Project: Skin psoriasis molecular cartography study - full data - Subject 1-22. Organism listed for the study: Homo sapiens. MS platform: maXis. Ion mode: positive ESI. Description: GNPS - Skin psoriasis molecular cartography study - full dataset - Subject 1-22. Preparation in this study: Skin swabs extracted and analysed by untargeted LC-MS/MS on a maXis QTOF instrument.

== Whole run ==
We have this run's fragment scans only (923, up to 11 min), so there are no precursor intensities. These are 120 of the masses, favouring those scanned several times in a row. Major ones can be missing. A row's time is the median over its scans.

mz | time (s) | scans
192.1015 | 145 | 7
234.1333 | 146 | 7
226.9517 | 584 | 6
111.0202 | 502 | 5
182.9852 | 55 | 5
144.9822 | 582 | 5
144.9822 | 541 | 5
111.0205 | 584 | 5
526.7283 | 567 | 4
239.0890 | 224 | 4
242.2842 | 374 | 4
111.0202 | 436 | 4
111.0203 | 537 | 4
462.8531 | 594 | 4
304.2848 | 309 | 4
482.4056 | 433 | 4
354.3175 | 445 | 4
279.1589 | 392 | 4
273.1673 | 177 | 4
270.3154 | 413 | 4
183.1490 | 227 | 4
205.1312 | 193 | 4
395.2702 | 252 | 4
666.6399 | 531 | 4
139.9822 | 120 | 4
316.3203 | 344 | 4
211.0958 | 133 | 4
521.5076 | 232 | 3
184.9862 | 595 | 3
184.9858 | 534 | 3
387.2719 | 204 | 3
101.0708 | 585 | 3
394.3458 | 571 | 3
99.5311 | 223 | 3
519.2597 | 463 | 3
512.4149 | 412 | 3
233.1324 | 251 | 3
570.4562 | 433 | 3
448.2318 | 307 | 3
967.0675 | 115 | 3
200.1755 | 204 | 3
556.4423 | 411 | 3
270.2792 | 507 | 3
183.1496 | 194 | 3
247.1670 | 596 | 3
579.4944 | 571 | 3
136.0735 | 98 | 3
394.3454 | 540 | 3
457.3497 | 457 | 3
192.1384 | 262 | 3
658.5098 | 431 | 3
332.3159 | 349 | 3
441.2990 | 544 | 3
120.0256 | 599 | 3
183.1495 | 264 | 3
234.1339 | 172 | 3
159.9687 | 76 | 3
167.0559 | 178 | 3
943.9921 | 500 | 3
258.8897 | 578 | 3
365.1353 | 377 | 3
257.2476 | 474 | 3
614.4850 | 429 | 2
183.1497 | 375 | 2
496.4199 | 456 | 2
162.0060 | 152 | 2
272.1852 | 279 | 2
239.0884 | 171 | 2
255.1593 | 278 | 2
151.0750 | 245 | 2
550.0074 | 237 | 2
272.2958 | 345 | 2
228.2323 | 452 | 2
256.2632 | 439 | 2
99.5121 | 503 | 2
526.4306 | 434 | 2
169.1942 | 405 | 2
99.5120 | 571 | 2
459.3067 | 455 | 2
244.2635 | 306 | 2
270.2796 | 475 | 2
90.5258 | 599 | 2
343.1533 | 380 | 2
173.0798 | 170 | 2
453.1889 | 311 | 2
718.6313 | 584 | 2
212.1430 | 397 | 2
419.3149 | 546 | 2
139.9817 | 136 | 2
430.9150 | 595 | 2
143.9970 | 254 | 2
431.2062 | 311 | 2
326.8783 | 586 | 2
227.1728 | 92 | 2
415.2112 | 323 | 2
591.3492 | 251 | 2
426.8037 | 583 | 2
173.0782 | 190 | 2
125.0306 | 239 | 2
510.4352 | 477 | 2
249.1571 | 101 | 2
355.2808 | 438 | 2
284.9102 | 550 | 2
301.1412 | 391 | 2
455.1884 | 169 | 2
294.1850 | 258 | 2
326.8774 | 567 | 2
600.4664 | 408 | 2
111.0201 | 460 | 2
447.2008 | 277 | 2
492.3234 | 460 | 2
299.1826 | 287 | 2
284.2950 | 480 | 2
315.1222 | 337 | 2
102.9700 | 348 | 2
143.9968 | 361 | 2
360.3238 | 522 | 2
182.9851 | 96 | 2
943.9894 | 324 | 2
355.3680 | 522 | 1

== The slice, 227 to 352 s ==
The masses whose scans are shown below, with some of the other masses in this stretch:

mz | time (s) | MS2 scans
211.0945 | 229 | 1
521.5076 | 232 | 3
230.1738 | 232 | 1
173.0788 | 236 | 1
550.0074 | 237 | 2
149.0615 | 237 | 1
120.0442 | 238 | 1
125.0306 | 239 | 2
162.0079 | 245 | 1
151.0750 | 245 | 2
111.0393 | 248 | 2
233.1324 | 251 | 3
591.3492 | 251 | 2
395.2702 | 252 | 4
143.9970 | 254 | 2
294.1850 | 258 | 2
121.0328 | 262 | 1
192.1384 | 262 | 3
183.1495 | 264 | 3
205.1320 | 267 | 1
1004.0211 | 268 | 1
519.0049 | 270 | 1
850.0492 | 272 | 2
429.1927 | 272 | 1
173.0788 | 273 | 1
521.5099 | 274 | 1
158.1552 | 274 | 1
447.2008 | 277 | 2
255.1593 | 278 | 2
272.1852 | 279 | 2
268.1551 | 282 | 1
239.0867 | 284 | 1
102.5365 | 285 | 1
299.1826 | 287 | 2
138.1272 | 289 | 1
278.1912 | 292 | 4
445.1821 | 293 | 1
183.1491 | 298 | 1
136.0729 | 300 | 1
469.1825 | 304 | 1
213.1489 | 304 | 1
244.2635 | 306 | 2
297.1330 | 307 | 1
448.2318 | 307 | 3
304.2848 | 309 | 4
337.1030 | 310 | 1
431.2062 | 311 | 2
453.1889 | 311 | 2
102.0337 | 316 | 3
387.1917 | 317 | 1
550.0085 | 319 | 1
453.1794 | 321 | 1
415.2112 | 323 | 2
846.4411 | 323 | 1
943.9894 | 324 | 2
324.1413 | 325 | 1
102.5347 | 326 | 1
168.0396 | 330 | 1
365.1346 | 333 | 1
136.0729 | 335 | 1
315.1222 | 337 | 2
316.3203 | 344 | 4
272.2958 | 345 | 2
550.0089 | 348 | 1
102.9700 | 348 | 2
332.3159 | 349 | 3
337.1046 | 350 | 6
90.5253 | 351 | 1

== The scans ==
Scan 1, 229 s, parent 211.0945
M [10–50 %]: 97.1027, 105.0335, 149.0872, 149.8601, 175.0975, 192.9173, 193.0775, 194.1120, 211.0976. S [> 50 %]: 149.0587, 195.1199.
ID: Best ion formula, uncertain: C11H15O4+. This scan alone may not settle the call.

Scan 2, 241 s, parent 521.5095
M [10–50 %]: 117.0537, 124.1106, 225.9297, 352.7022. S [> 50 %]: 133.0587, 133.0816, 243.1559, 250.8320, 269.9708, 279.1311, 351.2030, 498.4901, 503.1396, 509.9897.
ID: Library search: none. No formula scored well.

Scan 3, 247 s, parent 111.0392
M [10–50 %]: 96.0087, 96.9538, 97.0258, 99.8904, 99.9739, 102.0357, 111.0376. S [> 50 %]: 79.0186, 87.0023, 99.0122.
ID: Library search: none. No formula scored well.

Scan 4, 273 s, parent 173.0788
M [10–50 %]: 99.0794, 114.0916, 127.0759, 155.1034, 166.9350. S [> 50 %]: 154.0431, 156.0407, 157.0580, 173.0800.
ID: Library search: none. No formula scored well. Mass differences fit C2H2O3 to 99.0794.

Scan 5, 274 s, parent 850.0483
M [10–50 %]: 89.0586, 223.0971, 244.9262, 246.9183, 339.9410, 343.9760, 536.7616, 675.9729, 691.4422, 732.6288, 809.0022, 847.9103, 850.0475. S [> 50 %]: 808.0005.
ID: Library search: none. No formula scored well. Mass differences fit C3H6 to 808.0005.

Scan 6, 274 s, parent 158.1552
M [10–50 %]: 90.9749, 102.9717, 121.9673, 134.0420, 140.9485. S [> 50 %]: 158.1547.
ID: Best ion formula, uncertain: C9H20NO+. This scan alone may not settle the call. Some main peaks are unassigned, so the spectrum may be mixed.

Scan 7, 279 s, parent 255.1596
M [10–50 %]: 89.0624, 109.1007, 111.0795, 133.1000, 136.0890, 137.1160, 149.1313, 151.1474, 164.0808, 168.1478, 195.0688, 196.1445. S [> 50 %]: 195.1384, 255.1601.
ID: Best ion formula, uncertain: C14H23O4+. Estimated probability 0.75.
Annotated peaks: 255.1601 C14H23O4+ (precursor); 195.1384 C12H19O2+ (loss of C2H4O2); 151.1474 C11H19+; 149.1313 C11H17+; 136.0890 C9H12O+•; 133.1000 C10H13+; 111.0795 C7H11O+; 109.1007 C8H13+

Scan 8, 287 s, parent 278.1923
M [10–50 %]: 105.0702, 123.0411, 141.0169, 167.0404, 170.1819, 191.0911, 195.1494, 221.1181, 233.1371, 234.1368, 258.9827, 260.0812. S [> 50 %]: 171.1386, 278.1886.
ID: Best ion formula, uncertain: C20H24N+. This scan alone may not settle the call. Some main peaks are unassigned, so the spectrum may be mixed.

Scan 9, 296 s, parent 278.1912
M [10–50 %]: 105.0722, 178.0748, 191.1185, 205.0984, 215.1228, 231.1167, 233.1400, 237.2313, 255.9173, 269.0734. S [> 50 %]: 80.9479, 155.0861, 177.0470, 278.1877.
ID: Best ion formula, uncertain: C20H24N+. This scan alone may not settle the call. Some main peaks are unassigned, so the spectrum may be mixed.

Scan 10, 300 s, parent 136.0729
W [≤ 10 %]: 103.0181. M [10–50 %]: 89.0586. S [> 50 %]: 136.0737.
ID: Best ion formula, uncertain: C6H11NNaO+. This ion alone may not settle the call.

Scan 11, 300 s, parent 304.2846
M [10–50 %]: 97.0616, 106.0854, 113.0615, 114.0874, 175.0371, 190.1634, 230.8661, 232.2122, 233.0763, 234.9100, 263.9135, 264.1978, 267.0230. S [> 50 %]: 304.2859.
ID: Best ion formula, uncertain: C17H38NO3+. This scan alone may not settle the call. Some main peaks are unassigned, so the spectrum may be mixed.

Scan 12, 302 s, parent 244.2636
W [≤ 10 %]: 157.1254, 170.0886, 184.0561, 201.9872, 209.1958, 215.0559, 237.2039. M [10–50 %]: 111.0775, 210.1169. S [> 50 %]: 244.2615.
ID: Best ion formula, uncertain: C15H34NO+.

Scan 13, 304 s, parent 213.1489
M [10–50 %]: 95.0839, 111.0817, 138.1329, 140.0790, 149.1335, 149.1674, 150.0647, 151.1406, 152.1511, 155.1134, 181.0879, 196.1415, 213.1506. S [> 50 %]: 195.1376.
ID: Likely formula C12H20O3 ([M+H]+, ion C12H21O3+). Some main peaks are unassigned, so the spectrum may be mixed.

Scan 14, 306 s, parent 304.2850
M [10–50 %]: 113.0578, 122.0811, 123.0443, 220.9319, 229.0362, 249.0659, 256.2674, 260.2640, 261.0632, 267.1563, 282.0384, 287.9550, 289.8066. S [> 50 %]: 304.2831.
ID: Best ion formula, uncertain: C17H38NO3+. This scan alone may not settle the call. Some main peaks are unassigned, so the spectrum may be mixed.

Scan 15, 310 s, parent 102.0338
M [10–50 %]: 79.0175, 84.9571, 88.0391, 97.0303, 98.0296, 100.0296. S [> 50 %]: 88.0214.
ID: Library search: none. No formula scored well.

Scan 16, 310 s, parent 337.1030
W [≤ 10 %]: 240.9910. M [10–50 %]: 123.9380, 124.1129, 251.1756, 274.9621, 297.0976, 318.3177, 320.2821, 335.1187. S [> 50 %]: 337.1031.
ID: Best ion formula, uncertain: C18H18NaO5+. This ion alone may not settle the call. Some main peaks are unassigned, so the spectrum may be mixed.

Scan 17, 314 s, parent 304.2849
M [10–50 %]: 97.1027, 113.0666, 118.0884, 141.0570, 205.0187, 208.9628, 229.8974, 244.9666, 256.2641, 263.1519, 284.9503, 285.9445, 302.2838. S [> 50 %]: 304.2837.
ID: Best ion formula, uncertain: C17H38NO3+. This scan alone may not settle the call. Some main peaks are unassigned, so the spectrum may be mixed.

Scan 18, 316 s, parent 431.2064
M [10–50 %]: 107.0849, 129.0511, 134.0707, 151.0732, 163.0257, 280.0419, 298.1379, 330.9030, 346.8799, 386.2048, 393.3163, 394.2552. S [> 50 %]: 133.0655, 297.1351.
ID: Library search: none. No formula scored well.

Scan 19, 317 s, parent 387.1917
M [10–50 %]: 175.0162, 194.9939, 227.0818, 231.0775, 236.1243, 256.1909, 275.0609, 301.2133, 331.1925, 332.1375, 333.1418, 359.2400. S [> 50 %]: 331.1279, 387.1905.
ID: Best ion formula, uncertain: C21H27N2O5+. Estimated probability 0.68.
Annotated peaks: 387.1905 C21H27N2O5+ (precursor); 333.1418 C17H21N2O5+ (loss of C4H6); 332.1375 C17H20N2O5+•; 331.1925 C20H27O4+ (loss of CN2O); 331.1279 C17H19N2O5+ (loss of C4H8); 231.0775 C12H11N2O3+; 227.0818 C13H11N2O2+
Chance of each structure for C21H26N2O5 [M+H]+: C#CCCCCC(=O)NC(=O)CC(NC(=O)CCc1ccc(C)cc1)C(=O)O: 0.43; not listed: 0.57

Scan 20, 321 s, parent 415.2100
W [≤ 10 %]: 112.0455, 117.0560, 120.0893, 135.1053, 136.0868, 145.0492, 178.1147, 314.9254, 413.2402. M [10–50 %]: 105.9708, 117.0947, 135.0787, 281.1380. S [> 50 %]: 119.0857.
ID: Best ion formula, uncertain: C24H31O6+. Estimated probability 0.57.
Annotated peaks: 281.1380 C15H21O5+; 145.0492 C6H9O4+; 119.0857 C9H11+
Chance of each structure for C24H30O6 [M+H]+: Dimethyldibenzylidene sorbitol, Cc1ccc(C2OC3COC(c4ccc(C)c(C)c4)OC3C(C(O)CO)O2)cc1C: 0.13; CCc1ccc(C2OC3COC(c4ccc(CC)cc4)OC3C(C(O)CO)O2)cc1: 0.06; not listed: 0.81

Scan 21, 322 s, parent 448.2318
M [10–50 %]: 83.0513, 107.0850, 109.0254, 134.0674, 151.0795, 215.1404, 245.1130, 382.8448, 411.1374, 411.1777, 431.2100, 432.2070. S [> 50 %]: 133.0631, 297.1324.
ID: Best ion formula, uncertain: C24H34NO7+. This ion alone may not settle the call. Some main peaks are unassigned, so the spectrum may be mixed.

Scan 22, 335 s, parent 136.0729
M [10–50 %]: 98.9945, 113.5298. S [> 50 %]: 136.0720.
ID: Best ion formula, uncertain: C6H11NNaO+. This ion alone may not settle the call.

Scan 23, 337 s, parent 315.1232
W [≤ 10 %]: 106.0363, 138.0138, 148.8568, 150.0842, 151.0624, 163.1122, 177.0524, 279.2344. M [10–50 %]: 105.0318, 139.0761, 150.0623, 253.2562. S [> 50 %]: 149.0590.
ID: [M+H]+ of C18H18O5, probably Diethylene glycol dibenzoate, O=C(OCCOCCOC(=O)c1ccccc1)c1ccccc1. Estimated probability 0.85.
Annotated peaks: 163.1122 C11H15O+; 149.0590 C9H9O2+ (piece *CCOC(=O)c1ccccc1); 139.0761 C8H11O2+
Chance of each structure for C18H18O5 [M+H]+: Diethylene glycol dibenzoate, O=C(OCCOCCOC(=O)c1ccccc1)c1ccccc1: 0.85; not listed: 0.15

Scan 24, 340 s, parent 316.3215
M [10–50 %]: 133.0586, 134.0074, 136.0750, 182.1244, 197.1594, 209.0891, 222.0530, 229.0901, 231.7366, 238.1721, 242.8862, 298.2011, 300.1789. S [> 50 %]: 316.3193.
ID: Best ion formula, uncertain: C19H42NO2+. This scan alone may not settle the call. Some main peaks are unassigned, so the spectrum may be mixed.

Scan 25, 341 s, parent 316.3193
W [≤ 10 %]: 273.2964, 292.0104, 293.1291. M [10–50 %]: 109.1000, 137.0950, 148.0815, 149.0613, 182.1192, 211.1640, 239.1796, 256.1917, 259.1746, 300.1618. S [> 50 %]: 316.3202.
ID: Best ion formula, uncertain: C19H42NO2+. This scan alone may not settle the call.

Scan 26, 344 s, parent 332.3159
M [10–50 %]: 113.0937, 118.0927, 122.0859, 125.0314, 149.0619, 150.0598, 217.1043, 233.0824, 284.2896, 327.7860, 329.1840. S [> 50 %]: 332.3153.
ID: Best ion formula, uncertain: C19H42NO3+. This ion alone may not settle the call. Some main peaks are unassigned, so the spectrum may be mixed.

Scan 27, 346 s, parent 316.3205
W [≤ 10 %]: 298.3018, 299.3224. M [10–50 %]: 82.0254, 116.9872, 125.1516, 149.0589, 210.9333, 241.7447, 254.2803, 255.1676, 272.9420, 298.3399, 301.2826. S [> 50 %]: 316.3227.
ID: Best ion formula, uncertain: C19H42NO2+. This scan alone may not settle the call. Some main peaks are unassigned, so the spectrum may be mixed.

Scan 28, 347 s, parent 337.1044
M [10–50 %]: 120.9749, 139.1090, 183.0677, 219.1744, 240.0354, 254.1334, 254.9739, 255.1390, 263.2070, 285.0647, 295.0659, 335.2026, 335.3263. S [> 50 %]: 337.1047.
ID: Best ion formula, uncertain: C18H18NaO5+. This ion alone may not settle the call. Some main peaks are unassigned, so the spectrum may be mixed.

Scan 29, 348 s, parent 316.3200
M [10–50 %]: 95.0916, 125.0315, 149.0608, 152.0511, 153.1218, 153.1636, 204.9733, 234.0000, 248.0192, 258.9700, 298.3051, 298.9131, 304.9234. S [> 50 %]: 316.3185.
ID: Best ion formula, uncertain: C19H42NO2+. Some main peaks are unassigned, so the spectrum may be mixed.

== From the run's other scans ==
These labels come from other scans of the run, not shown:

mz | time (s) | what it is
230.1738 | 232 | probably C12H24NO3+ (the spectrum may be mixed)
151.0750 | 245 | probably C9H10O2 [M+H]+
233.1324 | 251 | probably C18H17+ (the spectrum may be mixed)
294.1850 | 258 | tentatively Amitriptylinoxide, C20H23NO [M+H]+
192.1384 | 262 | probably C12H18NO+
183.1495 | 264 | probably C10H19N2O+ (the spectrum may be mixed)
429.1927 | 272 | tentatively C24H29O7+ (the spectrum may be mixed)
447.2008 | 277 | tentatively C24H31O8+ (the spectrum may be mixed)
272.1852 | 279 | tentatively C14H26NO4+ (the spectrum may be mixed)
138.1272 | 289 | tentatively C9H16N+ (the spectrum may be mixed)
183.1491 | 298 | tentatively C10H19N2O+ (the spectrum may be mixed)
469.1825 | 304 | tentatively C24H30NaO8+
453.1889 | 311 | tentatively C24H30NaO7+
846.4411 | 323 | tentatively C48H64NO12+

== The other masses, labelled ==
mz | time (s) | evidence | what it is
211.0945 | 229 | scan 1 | tentatively C11H15O4+
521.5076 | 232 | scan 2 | unlabelled
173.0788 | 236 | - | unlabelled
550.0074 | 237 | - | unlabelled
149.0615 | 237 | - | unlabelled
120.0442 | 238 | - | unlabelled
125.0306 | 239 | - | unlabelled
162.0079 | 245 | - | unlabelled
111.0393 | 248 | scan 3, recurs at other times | unlabelled (perhaps background, or a peak's tail)
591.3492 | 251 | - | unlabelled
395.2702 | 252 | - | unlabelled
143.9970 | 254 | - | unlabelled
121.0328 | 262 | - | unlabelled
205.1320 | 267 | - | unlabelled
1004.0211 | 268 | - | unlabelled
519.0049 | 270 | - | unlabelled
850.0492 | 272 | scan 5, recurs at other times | unlabelled (perhaps background, or a peak's tail)
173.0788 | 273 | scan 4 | unlabelled
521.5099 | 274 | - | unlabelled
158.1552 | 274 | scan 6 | tentatively C9H20NO+ (the spectrum may be mixed)
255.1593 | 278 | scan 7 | tentatively C14H23O4+
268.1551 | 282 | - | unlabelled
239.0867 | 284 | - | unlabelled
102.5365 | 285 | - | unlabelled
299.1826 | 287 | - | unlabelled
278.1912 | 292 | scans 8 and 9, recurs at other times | tentatively C20H24N+ (the spectrum may be mixed) (perhaps background, or a peak's tail)
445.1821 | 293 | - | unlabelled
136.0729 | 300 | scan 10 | tentatively C6H11NNaO+
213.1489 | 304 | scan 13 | probably C12H20O3 [M+H]+ (the spectrum may be mixed)
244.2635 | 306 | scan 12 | tentatively C15H34NO+
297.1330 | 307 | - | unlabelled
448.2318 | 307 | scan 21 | tentatively C24H34NO7+ (the spectrum may be mixed)
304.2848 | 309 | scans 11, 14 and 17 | tentatively C17H38NO3+ (the spectrum may be mixed)
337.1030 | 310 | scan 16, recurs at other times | tentatively C18H18NaO5+ (the spectrum may be mixed) (perhaps background, or a peak's tail)
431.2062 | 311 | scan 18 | unlabelled
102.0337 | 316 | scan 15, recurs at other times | unlabelled (perhaps background, or a peak's tail)
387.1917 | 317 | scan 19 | tentatively C21H27N2O5+
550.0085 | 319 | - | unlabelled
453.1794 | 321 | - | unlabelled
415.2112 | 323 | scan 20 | tentatively C24H31O6+
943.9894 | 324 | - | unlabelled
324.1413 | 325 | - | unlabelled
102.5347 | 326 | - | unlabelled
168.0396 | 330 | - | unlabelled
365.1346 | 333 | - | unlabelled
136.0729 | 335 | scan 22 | tentatively C6H11NNaO+
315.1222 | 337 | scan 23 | likely Diethylene glycol dibenzoate, C18H18O5 [M+H]+, usually a lab contaminant
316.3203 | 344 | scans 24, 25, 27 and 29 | tentatively C19H42NO2+ (the spectrum may be mixed)
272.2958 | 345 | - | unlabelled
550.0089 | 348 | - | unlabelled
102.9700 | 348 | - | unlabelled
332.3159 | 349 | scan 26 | tentatively C19H42NO3+ (the spectrum may be mixed)
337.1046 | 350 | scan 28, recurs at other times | tentatively C18H18NaO5+ (the spectrum may be mixed) (perhaps background, or a peak's tail)
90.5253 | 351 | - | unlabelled